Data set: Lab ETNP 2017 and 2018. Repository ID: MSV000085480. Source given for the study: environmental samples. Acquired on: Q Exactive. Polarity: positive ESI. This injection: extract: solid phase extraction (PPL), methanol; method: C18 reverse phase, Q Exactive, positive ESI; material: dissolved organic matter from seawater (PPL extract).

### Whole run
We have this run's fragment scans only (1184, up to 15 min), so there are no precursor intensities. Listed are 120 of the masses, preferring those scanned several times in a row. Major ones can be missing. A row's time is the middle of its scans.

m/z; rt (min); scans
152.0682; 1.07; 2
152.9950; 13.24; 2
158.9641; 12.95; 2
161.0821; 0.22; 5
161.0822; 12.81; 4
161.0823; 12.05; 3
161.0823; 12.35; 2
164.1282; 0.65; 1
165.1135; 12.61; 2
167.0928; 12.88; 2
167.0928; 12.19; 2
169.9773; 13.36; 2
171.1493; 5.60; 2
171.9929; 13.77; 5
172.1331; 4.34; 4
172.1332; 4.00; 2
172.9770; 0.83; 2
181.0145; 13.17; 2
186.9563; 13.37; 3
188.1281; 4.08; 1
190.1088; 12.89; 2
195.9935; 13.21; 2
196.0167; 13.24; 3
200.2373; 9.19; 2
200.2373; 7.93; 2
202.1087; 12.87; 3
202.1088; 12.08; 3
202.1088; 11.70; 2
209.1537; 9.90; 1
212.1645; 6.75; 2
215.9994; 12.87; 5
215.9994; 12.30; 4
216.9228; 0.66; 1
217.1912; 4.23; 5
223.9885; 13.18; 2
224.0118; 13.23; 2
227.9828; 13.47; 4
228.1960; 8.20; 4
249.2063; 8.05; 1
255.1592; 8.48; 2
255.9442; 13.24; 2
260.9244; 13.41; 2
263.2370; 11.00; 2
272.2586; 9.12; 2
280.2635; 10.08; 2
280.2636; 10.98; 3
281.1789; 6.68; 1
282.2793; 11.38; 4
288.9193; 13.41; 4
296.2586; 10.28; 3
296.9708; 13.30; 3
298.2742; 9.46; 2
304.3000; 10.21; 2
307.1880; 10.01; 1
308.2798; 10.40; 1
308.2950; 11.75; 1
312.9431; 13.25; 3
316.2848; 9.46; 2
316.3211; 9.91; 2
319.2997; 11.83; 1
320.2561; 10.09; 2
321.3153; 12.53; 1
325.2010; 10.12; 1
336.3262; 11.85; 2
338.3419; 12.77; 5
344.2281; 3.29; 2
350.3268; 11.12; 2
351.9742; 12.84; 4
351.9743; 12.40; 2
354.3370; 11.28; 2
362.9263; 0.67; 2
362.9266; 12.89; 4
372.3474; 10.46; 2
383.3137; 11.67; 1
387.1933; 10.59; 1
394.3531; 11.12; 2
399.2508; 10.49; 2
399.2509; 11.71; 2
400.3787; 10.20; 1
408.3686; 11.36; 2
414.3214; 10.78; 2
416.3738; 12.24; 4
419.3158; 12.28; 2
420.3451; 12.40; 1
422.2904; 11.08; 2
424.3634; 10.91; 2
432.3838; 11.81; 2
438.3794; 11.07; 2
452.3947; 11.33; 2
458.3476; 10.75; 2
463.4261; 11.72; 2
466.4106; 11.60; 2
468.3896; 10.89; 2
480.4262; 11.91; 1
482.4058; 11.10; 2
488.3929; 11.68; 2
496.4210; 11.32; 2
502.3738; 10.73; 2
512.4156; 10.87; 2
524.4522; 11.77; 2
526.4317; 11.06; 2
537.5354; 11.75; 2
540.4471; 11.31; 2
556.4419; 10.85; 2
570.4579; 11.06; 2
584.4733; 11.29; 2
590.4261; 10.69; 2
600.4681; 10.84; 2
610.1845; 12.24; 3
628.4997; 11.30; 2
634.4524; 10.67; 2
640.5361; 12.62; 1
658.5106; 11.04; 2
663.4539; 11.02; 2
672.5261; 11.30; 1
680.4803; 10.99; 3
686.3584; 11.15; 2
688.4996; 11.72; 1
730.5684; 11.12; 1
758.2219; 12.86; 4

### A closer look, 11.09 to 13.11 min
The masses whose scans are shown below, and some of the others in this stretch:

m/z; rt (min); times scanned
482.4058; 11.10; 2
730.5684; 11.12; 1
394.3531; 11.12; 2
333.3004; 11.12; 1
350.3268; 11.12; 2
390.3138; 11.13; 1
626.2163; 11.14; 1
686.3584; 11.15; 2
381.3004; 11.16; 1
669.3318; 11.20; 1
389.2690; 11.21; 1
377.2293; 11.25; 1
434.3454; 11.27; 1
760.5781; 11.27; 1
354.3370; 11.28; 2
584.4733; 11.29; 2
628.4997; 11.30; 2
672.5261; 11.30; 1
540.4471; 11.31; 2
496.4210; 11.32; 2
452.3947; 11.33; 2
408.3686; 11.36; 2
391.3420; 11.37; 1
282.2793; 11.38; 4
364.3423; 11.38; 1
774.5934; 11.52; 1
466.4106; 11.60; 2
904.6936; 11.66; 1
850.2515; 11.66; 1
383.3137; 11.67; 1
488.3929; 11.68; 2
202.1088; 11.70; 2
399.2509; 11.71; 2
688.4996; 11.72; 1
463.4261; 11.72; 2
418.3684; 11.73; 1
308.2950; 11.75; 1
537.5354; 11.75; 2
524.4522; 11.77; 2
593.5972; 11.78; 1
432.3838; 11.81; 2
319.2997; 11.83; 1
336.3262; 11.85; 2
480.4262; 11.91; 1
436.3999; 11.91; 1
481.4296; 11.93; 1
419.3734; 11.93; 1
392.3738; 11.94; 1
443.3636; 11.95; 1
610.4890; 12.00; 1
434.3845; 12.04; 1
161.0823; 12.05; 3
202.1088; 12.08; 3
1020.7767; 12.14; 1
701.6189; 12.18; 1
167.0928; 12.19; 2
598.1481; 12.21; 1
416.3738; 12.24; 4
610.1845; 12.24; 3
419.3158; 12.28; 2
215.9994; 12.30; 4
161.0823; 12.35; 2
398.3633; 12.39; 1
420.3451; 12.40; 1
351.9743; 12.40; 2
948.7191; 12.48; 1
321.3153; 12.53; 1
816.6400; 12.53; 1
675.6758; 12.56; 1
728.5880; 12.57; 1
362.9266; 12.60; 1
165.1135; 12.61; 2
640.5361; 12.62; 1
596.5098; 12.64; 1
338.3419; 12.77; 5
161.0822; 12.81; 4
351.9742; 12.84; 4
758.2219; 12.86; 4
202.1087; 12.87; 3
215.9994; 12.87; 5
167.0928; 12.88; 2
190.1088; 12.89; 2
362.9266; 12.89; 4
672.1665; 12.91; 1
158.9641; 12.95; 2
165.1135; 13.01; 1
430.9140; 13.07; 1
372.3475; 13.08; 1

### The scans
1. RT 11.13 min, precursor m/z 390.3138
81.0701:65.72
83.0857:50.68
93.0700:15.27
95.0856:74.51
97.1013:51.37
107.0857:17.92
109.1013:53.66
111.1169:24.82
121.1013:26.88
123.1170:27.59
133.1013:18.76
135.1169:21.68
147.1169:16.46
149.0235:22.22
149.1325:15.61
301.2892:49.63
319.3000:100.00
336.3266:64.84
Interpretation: Low-mass fragments fit 149.1325 C11H17+, 147.1169 C11H15+, 135.1169 C10H15+, 133.1013 C10H13+, 123.1170 C9H15+, 121.1013 C9H13+, 111.1169 C8H15+, 109.1013 C8H13+, 107.0857 C8H11+, 97.1013 C7H13+, 95.0856 C7H11+, 93.0700 C7H9+, 83.0857 C6H11+, 81.0701 C6H9+.

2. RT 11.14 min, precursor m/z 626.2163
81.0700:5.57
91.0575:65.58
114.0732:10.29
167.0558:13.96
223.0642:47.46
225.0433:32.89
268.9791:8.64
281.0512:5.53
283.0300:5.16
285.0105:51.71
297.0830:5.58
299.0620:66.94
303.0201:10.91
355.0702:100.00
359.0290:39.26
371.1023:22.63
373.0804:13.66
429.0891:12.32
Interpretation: Reads as siloxane background ion.

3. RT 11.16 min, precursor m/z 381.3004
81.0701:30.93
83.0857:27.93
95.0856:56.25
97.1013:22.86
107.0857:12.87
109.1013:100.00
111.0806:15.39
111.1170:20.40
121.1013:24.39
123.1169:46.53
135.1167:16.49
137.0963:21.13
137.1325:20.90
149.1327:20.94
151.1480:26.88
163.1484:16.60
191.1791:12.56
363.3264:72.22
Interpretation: Composition C23H41O4+; not identified further.
Assigned peaks: 191.1791: C14H23+ (C9H18O4 lost) | 163.1484: C12H19+ | 151.1480: C11H19+ | 149.1327: C11H17+ | 137.1325: C10H17+ | 137.0963: C9H13O+ | 135.1167: C10H15+ | 123.1169: C9H15+ | 121.1013: C9H13+ | 111.1170: C8H15+ | 111.0806: C7H11O+ | 109.1013: C8H13+ | 107.0857: C8H11+ | 97.1013: C7H13+ | 95.0856: C7H11+ | 83.0857: C6H11+ | 81.0701: C6H9+

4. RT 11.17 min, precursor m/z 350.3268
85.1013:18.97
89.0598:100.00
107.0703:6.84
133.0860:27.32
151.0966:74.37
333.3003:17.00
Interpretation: [M+NH4]+ of C19H40O4; a weak lead is 2-[2-(2-tridecoxyethoxy)ethoxy]ethanol, CCCCCCCCCCCCCOCCOCCOCCO or something close to it. Likely class: Organooxygen compounds.
Assigned peaks: 333.3003: C19H41O4+ (NH3 lost) | 151.0966: C6H15O4+ (C13H29N lost) | 107.0703: C4H11O3+ | 85.1013: C6H13+

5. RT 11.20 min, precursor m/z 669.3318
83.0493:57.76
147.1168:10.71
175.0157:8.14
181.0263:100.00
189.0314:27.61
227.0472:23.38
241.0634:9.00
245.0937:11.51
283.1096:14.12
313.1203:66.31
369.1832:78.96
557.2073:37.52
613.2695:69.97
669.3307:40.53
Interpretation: C34H55O9P2+; most likely C34H54O9P2 as [M+H]+. No structure assigned.
Assigned peaks: 669.3307: precursor | 613.2695: C30H47O9P2+ (C4H8 lost) | 557.2073: C26H39O9P2+ (C8H16 lost) | 369.1832: C19H30O5P+ | 313.1203: C15H22O5P+ | 283.1096: C14H20O4P+ | 245.0937: C11H18O4P+ | 241.0634: C11H14O4P+ | 227.0472: C10H12O4P+ | 189.0314: C7H10O4P+ | 181.0263: C5H10O5P+ | 175.0157: C6H8O4P+ | 147.1168: C11H15+ | 83.0493: C5H7O+
Candidates for C34H54O9P2 [M+H]+, with the chance of each: 19% COP(=O)(OCC1(CO)COP(=O)(Oc2ccc(C(C)(C)C)cc2C(C)(C)C)OC1)Oc1ccc(C(C)(C)C)cc1C(C)(C)C (in silico) | 81% none of these

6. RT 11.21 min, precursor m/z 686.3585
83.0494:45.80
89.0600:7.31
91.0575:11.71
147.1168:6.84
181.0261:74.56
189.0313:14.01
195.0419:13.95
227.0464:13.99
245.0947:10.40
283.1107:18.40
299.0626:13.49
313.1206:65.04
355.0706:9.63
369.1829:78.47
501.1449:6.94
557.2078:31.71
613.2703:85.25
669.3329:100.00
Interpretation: Appears at about the same time as scan 5, and together they fit one molecule, C34H54O9P2, as [M+H]+ there and [M+NH4]+ here. The ion is then C34H58NO9P2+.
Assigned peaks: 669.3329: C34H55O9P2+ (NH3 lost) | 613.2703: C30H47O9P2+ (C4H11N lost) | 557.2078: C26H39O9P2+ (C8H19N lost) | 501.1449: C22H31O9P2+ (C12H27N lost) | 369.1829: C19H30O5P+ | 355.0706: C12H21O8P2+ | 313.1206: C15H22O5P+ | 245.0947: C11H18O4P+ | 227.0464: C10H12O4P+ | 195.0419: C6H12O5P+ | 189.0313: C7H10O4P+ | 181.0261: C5H10O5P+ | 147.1168: C11H15+ | 83.0494: C5H7O+

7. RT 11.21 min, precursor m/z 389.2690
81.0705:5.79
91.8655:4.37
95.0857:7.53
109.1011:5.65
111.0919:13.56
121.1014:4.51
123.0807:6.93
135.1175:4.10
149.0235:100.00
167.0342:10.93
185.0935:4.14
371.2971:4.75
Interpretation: Composition C24H37O4+; not identified further. Likely class: Benzene and substituted derivatives.
Assigned peaks: 167.0342: C8H7O4+ | 149.0235: C8H5O3+ | 135.1175: C10H15+ | 123.0807: C8H11O+ | 121.1014: C9H13+ | 109.1011: C8H13+ | 95.0857: C7H11+ | 81.0705: C6H9+
Candidates for C24H36O4 [M+H]+, with the chance of each: 11% 2-O-(2-cyclohexylethyl) 1-O-octyl benzene-1,2-dicarboxylate, CCCCCCCCOC(=O)c1ccccc1C(=O)OCCC1CCCCC1 | 6% 2-O-(2-ethylcyclohexyl) 1-O-octyl benzene-1,2-dicarboxylate, CCCCCCCCOC(=O)c1ccccc1C(=O)OC1CCCCC1CC | 6% CCCCC(CC)COC(=O)c1ccccc1C(=O)OCCC1CCCCC1 | 77% none of these

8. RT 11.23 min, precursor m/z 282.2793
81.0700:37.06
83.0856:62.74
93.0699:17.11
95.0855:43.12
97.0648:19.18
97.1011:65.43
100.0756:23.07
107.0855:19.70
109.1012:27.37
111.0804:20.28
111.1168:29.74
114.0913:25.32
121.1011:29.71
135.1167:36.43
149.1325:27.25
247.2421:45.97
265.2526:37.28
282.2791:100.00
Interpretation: A weak lead: FA 18:1 amide, C18H35NO, [M+H]+.
Assigned peaks: 282.2791: precursor | 265.2526: C18H33O+ (NH3 lost) | 247.2421: C18H31+ (H2O + NH3 lost) | 149.1325: C11H17+ | 135.1167: C10H15+ | 121.1011: C9H13+ | 114.0913: C6H12NO+ (C12H24 lost) | 111.1168: C8H15+ (C10H21NO lost) | 111.0804: C7H11O+ (C11H25N lost) | 109.1012: C8H13+ (C10H23NO lost) | 107.0855: C8H11+ | 100.0756: C5H10NO+ (C13H26 lost) | 97.1011: C7H13+ (C11H23NO lost) | 97.0648: C6H9O+ (C12H27N lost) | 95.0855: C7H11+ (C11H25NO lost) | 93.0699: C7H9+ | 83.0856: C6H11+ (C12H25NO lost) | 81.0700: C6H9+

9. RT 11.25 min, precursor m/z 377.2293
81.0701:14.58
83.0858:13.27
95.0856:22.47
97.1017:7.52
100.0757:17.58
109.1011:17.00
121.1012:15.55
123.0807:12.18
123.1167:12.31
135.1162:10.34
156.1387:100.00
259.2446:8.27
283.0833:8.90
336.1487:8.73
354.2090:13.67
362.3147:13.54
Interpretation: Low-mass fragments fit 156.1387 C9H18NO+, 123.1167 C9H15+, 123.0807 C8H11O+, 121.1012 C9H13+, 109.1011 C8H13+, 100.0757 C5H10NO+, 97.1017 C7H13+, 95.0856 C7H11+, 83.0858 C6H11+, 81.0701 C6H9+. Tentative formulas, best first: C17H33N2O7+, score 0.19.

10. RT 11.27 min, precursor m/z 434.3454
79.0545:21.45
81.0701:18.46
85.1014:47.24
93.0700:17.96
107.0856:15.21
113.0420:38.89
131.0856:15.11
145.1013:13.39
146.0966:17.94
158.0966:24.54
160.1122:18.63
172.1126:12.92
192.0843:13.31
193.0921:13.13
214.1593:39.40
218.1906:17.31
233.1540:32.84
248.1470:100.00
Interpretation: Tentative formulas, best first: C27H48NOS+, score 0.85. If right, neutral C27H47NOS, [M+H]+. Under C27H48NOS+: fragments: 248.1470 C15H22NS+, 218.1906 C15H24N+, 214.1593 C15H20N+, 192.0843 C11H14NS+, 172.1126 C12H14N+, 160.1122 C11H14N+, 158.0966 C11H12N+, 146.0966 C10H12N+, 145.1013 C11H13+, 131.0856 C10H11+, 113.0420 C6H9S+, 107.0856 C8H11+, 93.0700 C7H9+, 85.1014 C6H13+, 81.0701 C6H9+, 79.0545 C6H7+.

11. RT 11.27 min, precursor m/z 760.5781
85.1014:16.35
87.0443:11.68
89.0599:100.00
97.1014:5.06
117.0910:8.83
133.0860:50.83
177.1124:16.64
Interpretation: C38H82NO13+; most likely C38H78O13 as [M+NH4]+. No structure assigned. Likely class: Organooxygen compounds.
Assigned peaks: 177.1124: C8H17O4+ | 133.0860: C6H13O3+ | 117.0910: C6H13O2+ | 97.1014: C7H13+ | 89.0599: C4H9O2+ | 87.0443: C4H7O2+ | 85.1014: C6H13+

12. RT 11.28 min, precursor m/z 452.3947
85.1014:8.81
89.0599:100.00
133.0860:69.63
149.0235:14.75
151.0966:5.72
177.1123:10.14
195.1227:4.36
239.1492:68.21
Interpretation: [M+NH4]+ of C24H50O6; probably CCCCCCCCCCCCCCOCCOCCOCCOCCOCCO or a near isomer. Likely class: Organooxygen compounds.
Assigned peaks: 239.1492: C10H23O6+ | 195.1227: C8H19O5+ | 151.0966: C6H15O4+ | 85.1014: C6H13+

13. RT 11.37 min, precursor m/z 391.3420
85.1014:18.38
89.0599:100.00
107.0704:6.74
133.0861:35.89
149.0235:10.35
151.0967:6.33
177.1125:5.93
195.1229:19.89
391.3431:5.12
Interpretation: Composition C22H47O5+; not identified further. Likely class: Organooxygen compounds.
Assigned peaks: 391.3431: precursor | 195.1229: C8H19O5+ (C14H28 lost) | 151.0967: C6H15O4+ | 107.0704: C4H11O3+ | 85.1014: C6H13+

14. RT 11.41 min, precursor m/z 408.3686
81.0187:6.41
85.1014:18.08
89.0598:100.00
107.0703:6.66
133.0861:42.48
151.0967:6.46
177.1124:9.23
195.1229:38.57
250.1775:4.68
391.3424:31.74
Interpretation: [M+NH4]+ of C22H46O5; a weak lead is 2-[2-[2-(2-tetradecoxyethoxy)ethoxy]ethoxy]ethanol, CCCCCCCCCCCCCCOCCOCCOCCOCCO or something close to it. Likely class: Organooxygen compounds.
Assigned peaks: 391.3424: C22H47O5+ (NH3 lost) | 195.1229: C8H19O5+ | 151.0967: C6H15O4+ | 107.0703: C4H11O3+ | 85.1014: C6H13+

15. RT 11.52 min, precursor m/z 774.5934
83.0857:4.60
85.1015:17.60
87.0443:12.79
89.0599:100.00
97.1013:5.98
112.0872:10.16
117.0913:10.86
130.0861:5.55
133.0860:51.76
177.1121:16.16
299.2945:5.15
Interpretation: C39H84NO13+; most likely C39H80O13 as [M+NH4]+. No structure assigned. Likely class: Organooxygen compounds.
Assigned peaks: 299.2945: C19H39O2+ | 177.1121: C8H17O4+ | 133.0860: C6H13O3+ | 117.0913: C6H13O2+ | 97.1013: C7H13+ | 89.0599: C4H9O2+ | 87.0443: C4H7O2+ | 85.1015: C6H13+ | 83.0857: C6H11+
Candidates for C39H80O13 [M+NH4]+, with the chance of each: 49% CCCCCCCCCCCCCCCOCCOCCOCCOCCOCCOCCOCCOCCOCCOCCOCCOCCO | 51% none of these

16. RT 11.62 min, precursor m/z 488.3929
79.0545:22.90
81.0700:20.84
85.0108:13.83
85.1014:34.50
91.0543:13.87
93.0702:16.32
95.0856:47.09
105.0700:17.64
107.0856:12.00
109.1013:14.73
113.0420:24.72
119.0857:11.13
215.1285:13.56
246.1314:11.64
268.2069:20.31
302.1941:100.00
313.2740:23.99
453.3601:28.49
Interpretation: Low-mass fragments fit 119.0857 C9H11+, 109.1013 C8H13+, 107.0856 C8H11+, 105.0700 C8H9+, 95.0856 C7H11+, 93.0702 C7H9+, 91.0543 C7H7+, 85.1014 C6H13+, 81.0700 C6H9+, 79.0545 C6H7+. Tentative formulas, best first: C31H54NOS+, score 0.11.

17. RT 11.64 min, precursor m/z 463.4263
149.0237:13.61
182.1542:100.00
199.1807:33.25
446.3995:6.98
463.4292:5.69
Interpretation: Composition C29H55N2O2+; not identified further.
Assigned peaks: 463.4292: precursor | 446.3995: C29H52NO2+ (NH3 lost) | 199.1807: C11H23N2O+ | 182.1542: C11H20NO+

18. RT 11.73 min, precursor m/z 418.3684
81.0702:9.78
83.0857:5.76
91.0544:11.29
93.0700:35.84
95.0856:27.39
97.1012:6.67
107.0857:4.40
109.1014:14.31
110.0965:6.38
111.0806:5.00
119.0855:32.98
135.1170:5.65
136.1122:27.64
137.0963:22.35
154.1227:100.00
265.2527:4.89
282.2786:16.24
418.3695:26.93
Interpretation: Best ion formula, uncertain: C27H48NO2+.
Assigned peaks: 418.3695: precursor | 282.2786: C18H36NO+ (C9H12O lost) | 265.2527: C18H33O+ (C9H15NO lost) | 154.1227: C9H16NO+ | 137.0963: C9H13O+ | 136.1122: C9H14N+ | 135.1170: C10H15+ | 119.0855: C9H11+ | 111.0806: C7H11O+ | 110.0965: C7H12N+ | 109.1014: C8H13+ | 107.0857: C8H11+ | 97.1012: C7H13+ | 95.0856: C7H11+ | 93.0700: C7H9+ | 91.0544: C7H7+ | 83.0857: C6H11+ | 81.0702: C6H9+

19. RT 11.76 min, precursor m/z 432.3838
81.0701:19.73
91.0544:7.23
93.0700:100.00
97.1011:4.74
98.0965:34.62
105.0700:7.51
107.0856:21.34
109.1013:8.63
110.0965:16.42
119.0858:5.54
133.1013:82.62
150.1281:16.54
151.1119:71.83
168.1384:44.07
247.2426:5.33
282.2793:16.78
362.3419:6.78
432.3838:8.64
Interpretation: C28H50NO2+; most likely C28H49NO2 as [M+H]+. No structure assigned.
Assigned peaks: 432.3838: precursor | 362.3419: C24H44NO+ (C4H6O lost) | 282.2793: C18H36NO+ (C10H14O lost) | 247.2426: C18H31+ (C10H19NO2 lost) | 168.1384: C10H18NO+ | 151.1119: C10H15O+ | 150.1281: C10H16N+ | 133.1013: C10H13+ | 119.0858: C9H11+ | 110.0965: C7H12N+ | 109.1013: C8H13+ | 107.0856: C8H11+ | 105.0700: C8H9+ | 98.0965: C6H12N+ | 97.1011: C7H13+ | 93.0700: C7H9+ | 91.0544: C7H7+ | 81.0701: C6H9+

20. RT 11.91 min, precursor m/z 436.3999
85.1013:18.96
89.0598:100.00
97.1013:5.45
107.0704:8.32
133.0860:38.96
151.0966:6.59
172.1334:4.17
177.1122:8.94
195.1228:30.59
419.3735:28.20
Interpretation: [M+NH4]+ of C24H50O5; probably 2-[2-[2-(2-hexadecoxyethoxy)ethoxy]ethoxy]ethanol, CCCCCCCCCCCCCCCCOCCOCCOCCOCCO or a near isomer. Likely class: Organooxygen compounds.
Assigned peaks: 419.3735: C24H51O5+ (NH3 lost) | 195.1228: C8H19O5+ | 172.1334: C9H18NO2+ | 151.0966: C6H15O4+ | 107.0704: C4H11O3+ | 97.1013: C7H13+ | 85.1013: C6H13+

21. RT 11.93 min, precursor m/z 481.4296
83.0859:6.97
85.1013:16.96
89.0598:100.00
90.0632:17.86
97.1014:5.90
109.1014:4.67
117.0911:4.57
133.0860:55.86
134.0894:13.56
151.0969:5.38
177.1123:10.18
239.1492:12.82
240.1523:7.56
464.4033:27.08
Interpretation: [M+NH4]+ of C26H54O6; a weak lead is 2-[2-[2-[2-(2-hexadecoxyethoxy)ethoxy]ethoxy]ethoxy]ethanol, CCCCCCCCCCCCCCCCOCCOCCOCCOCCOCCO or something close to it. Likely class: Organooxygen compounds. The selected precursor is its M+1 isotope peak.

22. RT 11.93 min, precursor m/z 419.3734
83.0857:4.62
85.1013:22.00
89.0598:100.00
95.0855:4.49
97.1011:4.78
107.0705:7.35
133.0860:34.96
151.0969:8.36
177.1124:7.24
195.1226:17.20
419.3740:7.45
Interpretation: Appears at about the same time as scan 20, and together they fit one molecule, C24H50O5, as [M+NH4]+ there and [M+H]+ here. That would make the ion C24H51O5+.
Assigned peaks: 419.3740: precursor | 195.1226: C8H19O5+ | 151.0969: C6H15O4+ | 107.0705: C4H11O3+ | 97.1011: C7H13+ | 95.0855: C7H11+ | 85.1013: C6H13+ | 83.0857: C6H11+

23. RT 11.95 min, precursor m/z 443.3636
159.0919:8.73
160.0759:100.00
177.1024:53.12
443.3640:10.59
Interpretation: C28H47N2O2+; most likely C28H46N2O2 as [M+H]+. No structure assigned.
Assigned peaks: 443.3640: precursor | 177.1024: C10H13N2O+ | 160.0759: C10H10NO+ | 159.0919: C10H11N2+

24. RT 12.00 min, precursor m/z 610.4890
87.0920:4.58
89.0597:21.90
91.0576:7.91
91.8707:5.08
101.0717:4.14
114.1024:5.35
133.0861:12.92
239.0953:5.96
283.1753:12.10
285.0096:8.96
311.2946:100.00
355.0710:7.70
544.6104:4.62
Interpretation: C32H68NO9+; most likely C32H64O9 as [M+NH4]+. No structure assigned. A better scan would help confirm this.
Assigned peaks: 311.2946: C20H39O2+ | 283.1753: C12H27O7+
Candidates for C32H64O9 [M+NH4]+, with the chance of each: 47% CCCCCCCCCCCCCCCCCC(=O)OCCOCCOCCOCCOCCOCCOCCO | 53% none of these

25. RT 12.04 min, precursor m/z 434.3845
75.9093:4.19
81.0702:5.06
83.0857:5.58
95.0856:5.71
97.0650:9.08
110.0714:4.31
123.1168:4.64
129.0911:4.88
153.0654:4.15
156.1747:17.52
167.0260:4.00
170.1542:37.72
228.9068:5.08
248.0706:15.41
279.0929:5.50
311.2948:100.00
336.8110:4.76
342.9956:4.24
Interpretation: Best ion formula, uncertain: C24H52NO5+. Much of the strong signal is not assigned to this ion.

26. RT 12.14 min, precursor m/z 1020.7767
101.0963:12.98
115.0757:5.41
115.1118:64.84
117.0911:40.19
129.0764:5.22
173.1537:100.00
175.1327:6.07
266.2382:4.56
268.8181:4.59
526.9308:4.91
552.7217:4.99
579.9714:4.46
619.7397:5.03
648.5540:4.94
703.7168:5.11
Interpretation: Best ion formula, uncertain: C52H110NO17+.
Assigned peaks: 175.1327: C9H19O3+ | 173.1537: C10H21O2+ | 117.0911: C6H13O2+ | 115.1118: C7H15O+ | 115.0757: C6H11O2+ | 101.0963: C6H13O+
Candidates for C52H106O17 [M+NH4]+, with the chance of each: 43% CCCCOCC(C)OCC(C)OCC(C)OCC(C)OCC(C)OCC(C)OCC(C)OCC(C)OCC(C)OCC(C)OCC(C)OCC(C)OCC(C)OCC(C)OCC(C)OCC(C)O | 57% none of these

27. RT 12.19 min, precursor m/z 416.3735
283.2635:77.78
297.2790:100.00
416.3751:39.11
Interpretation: Composition C24H50NO4+; not identified further. Likely class: Fatty Acyls.
Assigned peaks: 416.3751: precursor | 297.2790: C19H37O2+ (C5H13NO2 lost) | 283.2635: C18H35O2+ (C6H15NO2 lost)

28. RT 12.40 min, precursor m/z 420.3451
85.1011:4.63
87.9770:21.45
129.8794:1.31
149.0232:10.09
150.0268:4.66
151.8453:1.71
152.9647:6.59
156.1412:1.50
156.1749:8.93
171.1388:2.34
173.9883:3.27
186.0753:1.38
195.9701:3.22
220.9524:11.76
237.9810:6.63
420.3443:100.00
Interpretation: Composition C24H47NNaO3+; not identified further. Another ion of the same compound would help confirm this.

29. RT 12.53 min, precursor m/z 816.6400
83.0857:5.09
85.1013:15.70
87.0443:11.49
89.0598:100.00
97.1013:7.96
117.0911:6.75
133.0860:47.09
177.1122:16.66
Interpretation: C42H90NO13+; most likely C42H86O13 as [M+NH4]+. No structure assigned. Likely class: Organooxygen compounds.
Assigned peaks: 177.1122: C8H17O4+ | 133.0860: C6H13O3+ | 117.0911: C6H13O2+ | 97.1013: C7H13+ | 89.0598: C4H9O2+ | 87.0443: C4H7O2+ | 85.1013: C6H13+ | 83.0857: C6H11+

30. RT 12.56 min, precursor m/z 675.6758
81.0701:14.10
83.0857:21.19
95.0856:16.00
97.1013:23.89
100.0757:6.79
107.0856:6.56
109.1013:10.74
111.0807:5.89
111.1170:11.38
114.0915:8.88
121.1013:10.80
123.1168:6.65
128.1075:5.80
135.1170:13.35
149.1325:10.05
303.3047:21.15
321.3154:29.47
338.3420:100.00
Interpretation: Composition C44H87N2O2+; not identified further. Likely class: Fatty Acyls.
Assigned peaks: 338.3420: C22H44NO+ | 321.3154: C22H41O+ | 303.3047: C22H39+ | 149.1325: C11H17+ | 135.1170: C10H15+ | 128.1075: C7H14NO+ | 123.1168: C9H15+ | 121.1013: C9H13+ | 114.0915: C6H12NO+ | 111.1170: C8H15+ | 111.0807: C7H11O+ | 109.1013: C8H13+ | 107.0856: C8H11+ | 100.0757: C5H10NO+ | 97.1013: C7H13+ | 95.0856: C7H11+ | 83.0857: C6H11+ | 81.0701: C6H9+

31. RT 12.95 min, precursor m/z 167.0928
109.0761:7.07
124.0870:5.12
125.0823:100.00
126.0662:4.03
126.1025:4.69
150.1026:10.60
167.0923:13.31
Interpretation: C7H11N4O+; most likely C7H10N4O as [M+H]+. No structure assigned. Likely class: Organonitrogen compounds.
Assigned peaks: 167.0923: precursor | 126.0662: C5H8N3O+ (C2H3N lost) | 125.0823: C5H9N4+ (C2H2O lost) | 124.0870: C6H10N3+ (HNCO lost) | 109.0761: C6H9N2+ (CH2N2O lost)
Candidates for C7H10N4O [M+H]+, with the chance of each: 6% CC(=O)Nc1nc(C)nc(C)n1 (in silico) | 5% CC(=O)Nc1nnc(C)c(C)n1 (in silico) | 4% N-[6-(methylamino)pyrimidin-4-yl]acetamide, CNc1cc(NC(C)=O)ncn1 | 85% none of these

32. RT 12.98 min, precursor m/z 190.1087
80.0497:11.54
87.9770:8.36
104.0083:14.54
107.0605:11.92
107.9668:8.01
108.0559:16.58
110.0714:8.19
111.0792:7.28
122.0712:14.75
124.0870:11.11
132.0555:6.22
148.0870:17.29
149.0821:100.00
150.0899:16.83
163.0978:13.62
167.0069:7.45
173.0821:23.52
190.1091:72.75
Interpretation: Composition C9H12N5+; not identified further.
Assigned peaks: 190.1091: precursor | 173.0821: C9H9N4+ (NH3 lost) | 163.0978: C8H11N4+ (HCN lost) | 150.0899: C7H10N4+• | 149.0821: C7H9N4+ (C2H3N lost) | 148.0870: C8H10N3+ (CH2N2 lost) | 132.0555: C7H6N3+ (C2H6N2 lost) | 124.0870: C6H10N3+ (C3H2N2 lost) | 122.0712: C6H8N3+ (C3H4N2 lost) | 110.0714: C5H8N3+ (C4H4N2 lost) | 108.0559: C5H6N3+ (C4H6N2 lost) | 107.0605: C6H7N2+ (C3H5N3 lost) | 80.0497: C5H6N+ (C4H6N4 lost)

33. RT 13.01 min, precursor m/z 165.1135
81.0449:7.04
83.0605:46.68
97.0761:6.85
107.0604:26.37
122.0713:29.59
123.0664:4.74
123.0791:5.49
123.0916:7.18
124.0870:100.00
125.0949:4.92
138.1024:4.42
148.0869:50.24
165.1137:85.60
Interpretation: Composition C8H13N4+; not identified further.
Assigned peaks: 165.1137: precursor | 148.0869: C8H10N3+ (NH3 lost) | 138.1024: C7H12N3+ (HCN lost) | 124.0870: C6H10N3+ (C2H3N lost) | 123.0916: C7H11N2+ (CH2N2 lost) | 123.0664: C5H7N4+ (C3H6 lost) | 122.0713: C6H8N3+ (C2H5N lost) | 107.0604: C6H7N2+ (C2H6N2 lost) | 97.0761: C5H9N2+ (C3H4N2 lost) | 83.0605: C4H7N2+ (C4H6N2 lost) | 81.0449: C4H5N2+ (C4H8N2 lost)

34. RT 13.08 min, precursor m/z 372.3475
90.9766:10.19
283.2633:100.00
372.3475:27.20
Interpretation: Composition C22H46NO3+; not identified further. Likely class: Fatty Acyls.
Assigned peaks: 372.3475: precursor | 283.2633: C18H35O2+ (C4H11NO lost)

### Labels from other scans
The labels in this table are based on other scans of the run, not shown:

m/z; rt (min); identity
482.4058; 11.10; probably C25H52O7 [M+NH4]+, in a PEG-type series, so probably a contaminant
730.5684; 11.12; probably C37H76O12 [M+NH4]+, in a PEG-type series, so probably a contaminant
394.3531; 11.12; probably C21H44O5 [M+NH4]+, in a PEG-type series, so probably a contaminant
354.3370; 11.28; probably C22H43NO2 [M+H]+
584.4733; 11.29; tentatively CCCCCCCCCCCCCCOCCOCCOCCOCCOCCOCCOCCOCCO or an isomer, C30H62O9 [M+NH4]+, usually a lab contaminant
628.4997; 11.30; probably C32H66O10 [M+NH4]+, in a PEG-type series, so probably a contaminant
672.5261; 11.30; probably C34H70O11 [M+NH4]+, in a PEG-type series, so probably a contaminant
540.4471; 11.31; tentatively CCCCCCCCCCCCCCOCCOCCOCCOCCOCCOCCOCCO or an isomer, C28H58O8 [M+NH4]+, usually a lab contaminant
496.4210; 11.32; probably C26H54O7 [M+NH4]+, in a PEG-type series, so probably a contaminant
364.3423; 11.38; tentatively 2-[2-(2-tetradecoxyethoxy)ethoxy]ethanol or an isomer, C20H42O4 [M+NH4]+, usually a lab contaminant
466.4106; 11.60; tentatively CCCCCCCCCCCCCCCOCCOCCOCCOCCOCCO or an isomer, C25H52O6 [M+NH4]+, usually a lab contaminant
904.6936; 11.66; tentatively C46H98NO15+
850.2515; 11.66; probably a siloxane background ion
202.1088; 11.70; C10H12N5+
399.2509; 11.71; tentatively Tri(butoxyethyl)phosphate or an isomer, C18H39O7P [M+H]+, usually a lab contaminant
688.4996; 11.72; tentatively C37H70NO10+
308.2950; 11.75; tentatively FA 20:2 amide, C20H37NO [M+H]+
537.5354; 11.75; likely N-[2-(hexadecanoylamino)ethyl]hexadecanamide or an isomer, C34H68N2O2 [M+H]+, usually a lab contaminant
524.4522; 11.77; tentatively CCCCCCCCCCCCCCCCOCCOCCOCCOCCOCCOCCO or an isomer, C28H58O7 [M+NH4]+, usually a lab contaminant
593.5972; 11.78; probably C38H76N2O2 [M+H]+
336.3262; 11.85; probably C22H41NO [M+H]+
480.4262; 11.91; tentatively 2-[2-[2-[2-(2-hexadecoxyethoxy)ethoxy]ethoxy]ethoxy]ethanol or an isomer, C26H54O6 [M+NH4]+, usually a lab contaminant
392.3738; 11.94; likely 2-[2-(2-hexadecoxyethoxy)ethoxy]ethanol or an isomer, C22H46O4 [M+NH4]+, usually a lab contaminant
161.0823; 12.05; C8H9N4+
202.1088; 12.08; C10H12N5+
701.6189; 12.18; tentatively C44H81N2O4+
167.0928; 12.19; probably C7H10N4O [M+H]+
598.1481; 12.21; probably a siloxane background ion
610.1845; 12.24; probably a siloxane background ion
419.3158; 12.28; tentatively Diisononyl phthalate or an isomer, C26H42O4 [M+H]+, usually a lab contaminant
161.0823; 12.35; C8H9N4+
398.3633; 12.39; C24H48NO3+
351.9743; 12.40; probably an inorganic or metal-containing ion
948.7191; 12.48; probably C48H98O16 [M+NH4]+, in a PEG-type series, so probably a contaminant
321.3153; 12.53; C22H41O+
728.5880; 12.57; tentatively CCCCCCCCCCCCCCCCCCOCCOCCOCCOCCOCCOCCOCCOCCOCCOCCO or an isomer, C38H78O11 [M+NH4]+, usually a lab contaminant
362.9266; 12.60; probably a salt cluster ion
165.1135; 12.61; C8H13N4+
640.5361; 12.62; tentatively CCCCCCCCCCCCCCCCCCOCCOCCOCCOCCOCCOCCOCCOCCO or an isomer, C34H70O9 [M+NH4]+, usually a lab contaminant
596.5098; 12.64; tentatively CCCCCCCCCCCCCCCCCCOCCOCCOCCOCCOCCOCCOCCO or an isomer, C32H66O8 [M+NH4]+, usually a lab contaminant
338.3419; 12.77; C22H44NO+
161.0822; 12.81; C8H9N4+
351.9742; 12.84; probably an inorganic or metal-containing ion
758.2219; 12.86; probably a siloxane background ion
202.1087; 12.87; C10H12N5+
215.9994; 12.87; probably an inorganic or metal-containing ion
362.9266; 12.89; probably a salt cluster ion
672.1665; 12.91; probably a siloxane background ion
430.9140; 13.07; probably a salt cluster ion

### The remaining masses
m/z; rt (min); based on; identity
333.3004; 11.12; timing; probably [M+H]+ of the molecule that gives 350.3268 (tentatively 2-[2-(2-tridecoxyethoxy)ethoxy]ethanol or an isomer), usually a lab contaminant
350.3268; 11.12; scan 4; tentatively 2-[2-(2-tridecoxyethoxy)ethoxy]ethanol or an isomer, C19H40O4 [M+NH4]+, usually a lab contaminant
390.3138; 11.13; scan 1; not assigned
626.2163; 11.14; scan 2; probably a siloxane background ion
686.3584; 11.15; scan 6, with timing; probably [M+NH4]+ of the molecule that gives 669.3318 (C34H54O9P2)
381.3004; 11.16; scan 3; C23H41O4+
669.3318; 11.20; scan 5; probably C34H54O9P2 [M+H]+
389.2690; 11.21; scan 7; C24H37O4+
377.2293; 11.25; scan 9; not assigned
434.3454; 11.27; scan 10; not assigned
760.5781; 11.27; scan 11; probably C38H78O13 [M+NH4]+, in a PEG-type series, so probably a contaminant
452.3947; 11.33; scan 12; likely CCCCCCCCCCCCCCOCCOCCOCCOCCOCCO or an isomer, C24H50O6 [M+NH4]+, usually a lab contaminant
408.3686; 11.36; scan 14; tentatively 2-[2-[2-(2-tetradecoxyethoxy)ethoxy]ethoxy]ethanol or an isomer, C22H46O5 [M+NH4]+, usually a lab contaminant
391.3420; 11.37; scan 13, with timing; probably [M+H]+ of the molecule that gives 408.3686 (C22H46O5), usually a lab contaminant
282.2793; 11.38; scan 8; tentatively FA 18:1 amide, C18H35NO [M+H]+, usually a lab contaminant
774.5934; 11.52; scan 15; probably C39H80O13 [M+NH4]+, in a PEG-type series, so probably a contaminant
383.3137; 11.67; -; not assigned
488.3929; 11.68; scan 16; not assigned
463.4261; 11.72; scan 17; C29H55N2O2+
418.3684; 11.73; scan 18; tentatively C27H48NO2+
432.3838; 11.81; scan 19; probably C28H49NO2 [M+H]+
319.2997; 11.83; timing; probably [M+H-NH3]+ of the molecule that gives 336.3262 (C22H41NO)
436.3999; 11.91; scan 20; likely 2-[2-[2-(2-hexadecoxyethoxy)ethoxy]ethoxy]ethanol or an isomer, C24H50O5 [M+NH4]+, usually a lab contaminant
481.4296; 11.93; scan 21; perhaps an isotope peak of C26H58NO6+
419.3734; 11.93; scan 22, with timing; probably [M+H]+ of the molecule that gives 436.3999 (C24H50O5), usually a lab contaminant
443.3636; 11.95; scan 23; probably C28H46N2O2 [M+H]+
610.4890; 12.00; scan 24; probably C32H64O9 [M+NH4]+
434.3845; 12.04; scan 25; tentatively C24H52NO5+ (the spectrum may be mixed)
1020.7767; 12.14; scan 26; tentatively C52H110NO17+
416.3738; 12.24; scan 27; C24H50NO4+
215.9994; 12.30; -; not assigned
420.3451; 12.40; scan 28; probably C24H47NNaO3+
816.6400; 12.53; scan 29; probably C42H86O13 [M+NH4]+, in a PEG-type series, so probably a contaminant
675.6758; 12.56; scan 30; C44H87N2O2+
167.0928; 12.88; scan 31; probably C7H10N4O [M+H]+
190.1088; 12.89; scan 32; C9H12N5+
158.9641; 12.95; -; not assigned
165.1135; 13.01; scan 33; C8H13N4+
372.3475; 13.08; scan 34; C22H46NO3+

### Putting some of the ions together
- At 11.12 min, 2 masses probably come from one molecule, tentatively 2-[2-(2-tridecoxyethoxy)ethoxy]ethanol or an isomer (C19H40O4), usually a lab contaminant: 350.3268 [M+NH4]+ and 333.3004 [M+H]+.
- At 11.20 min, 2 masses probably come from one molecule, C34H54O9P2: 669.3318 [M+H]+ and 686.3584 [M+NH4]+.
- At 11.36 min, 2 masses probably come from one molecule, tentatively 2-[2-[2-(2-tetradecoxyethoxy)ethoxy]ethoxy]ethanol or an isomer (C22H46O5), usually a lab contaminant: 408.3686 [M+NH4]+ and 391.3420 [M+H]+.
- At 11.85 min, 2 masses probably come from one molecule, C22H41NO: 336.3262 [M+H]+ and 319.2997 [M+H-NH3]+.
- At 11.91 min, 2 masses probably come from one molecule, likely 2-[2-[2-(2-hexadecoxyethoxy)ethoxy]ethoxy]ethanol or an isomer (C24H50O5), usually a lab contaminant: 436.3999 [M+NH4]+ and 419.3734 [M+H]+.